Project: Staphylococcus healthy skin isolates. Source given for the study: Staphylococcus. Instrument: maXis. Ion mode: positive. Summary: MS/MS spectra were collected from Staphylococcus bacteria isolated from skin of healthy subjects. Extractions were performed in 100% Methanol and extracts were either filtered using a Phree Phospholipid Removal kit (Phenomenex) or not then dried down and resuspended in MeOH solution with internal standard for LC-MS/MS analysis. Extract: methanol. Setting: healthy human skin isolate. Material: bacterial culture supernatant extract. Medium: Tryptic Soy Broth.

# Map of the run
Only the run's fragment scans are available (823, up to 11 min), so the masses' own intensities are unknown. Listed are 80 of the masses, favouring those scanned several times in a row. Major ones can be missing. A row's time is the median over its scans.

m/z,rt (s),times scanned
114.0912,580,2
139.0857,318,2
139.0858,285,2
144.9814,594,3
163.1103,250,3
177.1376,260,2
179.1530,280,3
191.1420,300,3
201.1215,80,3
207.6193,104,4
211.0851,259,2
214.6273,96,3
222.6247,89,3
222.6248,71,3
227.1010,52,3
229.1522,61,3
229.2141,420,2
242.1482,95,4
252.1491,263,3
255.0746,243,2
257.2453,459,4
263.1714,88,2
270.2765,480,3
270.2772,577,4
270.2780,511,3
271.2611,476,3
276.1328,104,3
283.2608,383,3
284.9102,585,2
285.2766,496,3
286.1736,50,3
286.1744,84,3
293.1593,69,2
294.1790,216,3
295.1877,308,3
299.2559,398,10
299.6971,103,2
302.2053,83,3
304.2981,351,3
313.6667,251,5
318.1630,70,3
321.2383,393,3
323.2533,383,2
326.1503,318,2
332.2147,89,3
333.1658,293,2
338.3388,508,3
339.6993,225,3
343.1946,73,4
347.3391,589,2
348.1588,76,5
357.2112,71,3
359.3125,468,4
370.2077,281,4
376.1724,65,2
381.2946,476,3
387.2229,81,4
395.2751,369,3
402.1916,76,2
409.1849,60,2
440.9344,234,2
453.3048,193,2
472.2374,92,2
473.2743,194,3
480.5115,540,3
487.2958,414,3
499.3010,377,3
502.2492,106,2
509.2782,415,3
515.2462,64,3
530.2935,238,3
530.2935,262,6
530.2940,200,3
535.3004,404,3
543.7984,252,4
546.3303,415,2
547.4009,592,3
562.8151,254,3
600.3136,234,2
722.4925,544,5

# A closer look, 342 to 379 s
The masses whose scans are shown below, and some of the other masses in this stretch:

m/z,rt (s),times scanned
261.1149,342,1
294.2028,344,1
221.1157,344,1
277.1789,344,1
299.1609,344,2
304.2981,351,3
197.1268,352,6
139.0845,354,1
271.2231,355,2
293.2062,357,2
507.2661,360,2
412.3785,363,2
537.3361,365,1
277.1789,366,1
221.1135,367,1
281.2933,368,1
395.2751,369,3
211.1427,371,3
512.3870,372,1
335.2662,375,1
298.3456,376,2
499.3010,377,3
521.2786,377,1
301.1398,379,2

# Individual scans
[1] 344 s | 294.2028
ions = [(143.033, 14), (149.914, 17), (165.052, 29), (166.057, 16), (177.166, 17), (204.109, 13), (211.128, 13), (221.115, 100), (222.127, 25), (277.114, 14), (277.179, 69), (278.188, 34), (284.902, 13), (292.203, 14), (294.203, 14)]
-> The ion is C17H28NO3+. This scan alone may not settle the call.
Peak formulas, by exact mass: 221.115 C13H17O3+ loss of C4H11N | 277.179 C17H25O3+ loss of NH3 | 294.203 C17H28NO3+ (precursor)
Possible structures for C17H24O3 [M+NH4]+ (probability): 3,5-Di-tert-butyl-4-hydroxycinnamic acid, (E)-, CC(C)(C)c1cc(C=CC(=O)O)cc(C(C)(C)C)c1O (0.11) | not listed (0.89)

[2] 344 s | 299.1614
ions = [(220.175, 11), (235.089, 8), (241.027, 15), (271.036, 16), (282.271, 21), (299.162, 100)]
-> The ion is C17H24NaO3+. This ion alone may not settle the call.

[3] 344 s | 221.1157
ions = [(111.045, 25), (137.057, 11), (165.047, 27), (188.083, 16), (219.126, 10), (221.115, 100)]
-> Ion formula probably C13H17O3+. This scan alone may not settle the call.

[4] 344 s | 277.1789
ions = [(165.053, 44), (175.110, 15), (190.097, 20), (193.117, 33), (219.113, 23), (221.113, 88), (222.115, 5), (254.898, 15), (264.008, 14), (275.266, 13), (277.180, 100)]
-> Ion formula probably C17H25O3+. This scan alone may not settle the call.

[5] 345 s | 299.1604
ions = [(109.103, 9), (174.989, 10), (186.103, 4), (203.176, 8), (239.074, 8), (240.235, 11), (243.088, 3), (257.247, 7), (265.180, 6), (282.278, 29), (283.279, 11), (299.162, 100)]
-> Ion formula probably C17H24NaO3+. This ion alone may not settle the call.

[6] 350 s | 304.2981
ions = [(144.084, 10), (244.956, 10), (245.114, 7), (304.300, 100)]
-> The ion is C21H38N+. This scan alone may not settle the call.

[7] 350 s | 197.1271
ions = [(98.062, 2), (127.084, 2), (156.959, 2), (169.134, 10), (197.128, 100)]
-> Ion formula probably C10H17N2O2+.
Peak formulas, by exact mass: 98.062 C5H8NO+ loss of C5H9NO | 169.134 C9H17N2O+ loss of CO | 197.128 C10H17N2O2+ (precursor)

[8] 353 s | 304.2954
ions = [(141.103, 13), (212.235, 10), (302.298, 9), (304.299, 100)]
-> The ion is C21H38N+. This scan alone may not settle the call.

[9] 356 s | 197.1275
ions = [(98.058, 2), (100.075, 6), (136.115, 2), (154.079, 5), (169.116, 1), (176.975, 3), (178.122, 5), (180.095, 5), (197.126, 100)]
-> Ion formula probably C10H17N2O2+. This scan alone may not settle the call.

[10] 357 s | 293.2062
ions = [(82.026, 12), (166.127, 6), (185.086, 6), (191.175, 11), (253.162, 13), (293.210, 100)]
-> Ion formula probably C16H30NaO3+. This ion alone may not settle the call.

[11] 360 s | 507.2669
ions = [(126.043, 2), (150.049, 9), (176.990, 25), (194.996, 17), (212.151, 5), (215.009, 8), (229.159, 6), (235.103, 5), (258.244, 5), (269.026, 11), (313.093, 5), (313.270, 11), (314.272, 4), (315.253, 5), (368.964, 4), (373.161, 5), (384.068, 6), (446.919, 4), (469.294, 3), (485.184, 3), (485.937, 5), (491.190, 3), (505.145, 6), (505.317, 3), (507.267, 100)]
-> Tentatively the lipid LPG 16:0 (C22H45O9P, [M+Na]+). This ion alone may not settle the call.
Peak formulas, by exact mass: 229.159 C16H21O+ | 313.270 C19H37O3+ | 315.253 C18H35O4+ | 373.161 C14H30O9P+ | 507.267 C22H45NaO9P+ (precursor)

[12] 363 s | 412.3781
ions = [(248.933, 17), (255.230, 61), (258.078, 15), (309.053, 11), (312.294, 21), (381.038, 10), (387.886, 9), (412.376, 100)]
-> Ion formula probably C25H50NO3+.

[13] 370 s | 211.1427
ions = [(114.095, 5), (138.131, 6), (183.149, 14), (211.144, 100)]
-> [M+H]+ of C11H18N2O2; a weak lead is Cyclo(proline-leucine), CC(C)CC1NC(=O)C2CCCN2C1=O or something close to it. Class: Carboxylic acids and derivatives.
Peak formulas, by exact mass: 183.149 C10H19N2O+ loss of CO | 211.144 C11H19N2O2+ (precursor)

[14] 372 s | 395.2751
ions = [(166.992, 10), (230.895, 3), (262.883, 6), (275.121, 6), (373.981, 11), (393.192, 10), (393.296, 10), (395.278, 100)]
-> Ion formula probably C21H40NaO5+. This ion alone may not settle the call.

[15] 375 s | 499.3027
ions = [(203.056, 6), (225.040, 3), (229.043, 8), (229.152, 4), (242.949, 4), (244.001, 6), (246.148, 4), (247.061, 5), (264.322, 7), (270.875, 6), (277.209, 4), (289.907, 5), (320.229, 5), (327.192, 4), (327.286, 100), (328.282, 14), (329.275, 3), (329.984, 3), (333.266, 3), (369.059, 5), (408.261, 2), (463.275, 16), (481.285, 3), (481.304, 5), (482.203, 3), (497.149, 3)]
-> Tentatively the lipid LPG 17:0 (C23H47O9P, [M+H]+). This scan alone may not settle the call.
Peak formulas, by exact mass: 203.056 C8H11O6+ | 327.192 C14H32O6P+ | 327.286 C20H39O3+

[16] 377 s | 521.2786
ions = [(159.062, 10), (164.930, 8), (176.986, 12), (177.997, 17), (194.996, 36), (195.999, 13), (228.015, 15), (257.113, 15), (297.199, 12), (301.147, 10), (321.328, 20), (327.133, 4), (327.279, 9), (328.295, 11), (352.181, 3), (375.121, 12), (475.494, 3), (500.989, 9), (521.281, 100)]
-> Tentatively the lipid LPG 17:0 (C23H47O9P, [M+Na]+). This ion alone may not settle the call.
Peak formulas, by exact mass: 159.062 C5H12NaO4+ | 521.281 C23H47NaO9P+ (precursor)

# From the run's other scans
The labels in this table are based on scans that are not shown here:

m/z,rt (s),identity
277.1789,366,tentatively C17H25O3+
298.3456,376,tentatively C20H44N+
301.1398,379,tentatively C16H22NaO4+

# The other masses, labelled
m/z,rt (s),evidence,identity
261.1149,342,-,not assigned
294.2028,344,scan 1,probably C17H28NO3+
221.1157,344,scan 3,tentatively C13H17O3+
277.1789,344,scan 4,tentatively C17H25O3+
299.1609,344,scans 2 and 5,probably C17H24NaO3+
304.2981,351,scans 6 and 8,probably C21H38N+
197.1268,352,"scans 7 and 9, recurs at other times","tentatively C10H17N2O2+ (perhaps background, or a peak's tail)"
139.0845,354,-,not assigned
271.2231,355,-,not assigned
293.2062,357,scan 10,tentatively C16H30NaO3+
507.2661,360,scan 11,"tentatively LPG 16:0, C22H45O9P [M+Na]+"
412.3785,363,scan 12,tentatively C25H50NO3+
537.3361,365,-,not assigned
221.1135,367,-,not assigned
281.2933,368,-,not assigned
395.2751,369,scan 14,tentatively C21H40NaO5+
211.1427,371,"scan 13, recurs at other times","tentatively Cyclo(proline-leucine) or an isomer, C11H18N2O2 [M+H]+ (perhaps background, or a peak's tail)"
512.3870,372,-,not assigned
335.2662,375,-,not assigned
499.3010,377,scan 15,"tentatively LPG 17:0, C23H47O9P [M+H]+"
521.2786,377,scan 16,"tentatively LPG 17:0, C23H47O9P [M+Na]+"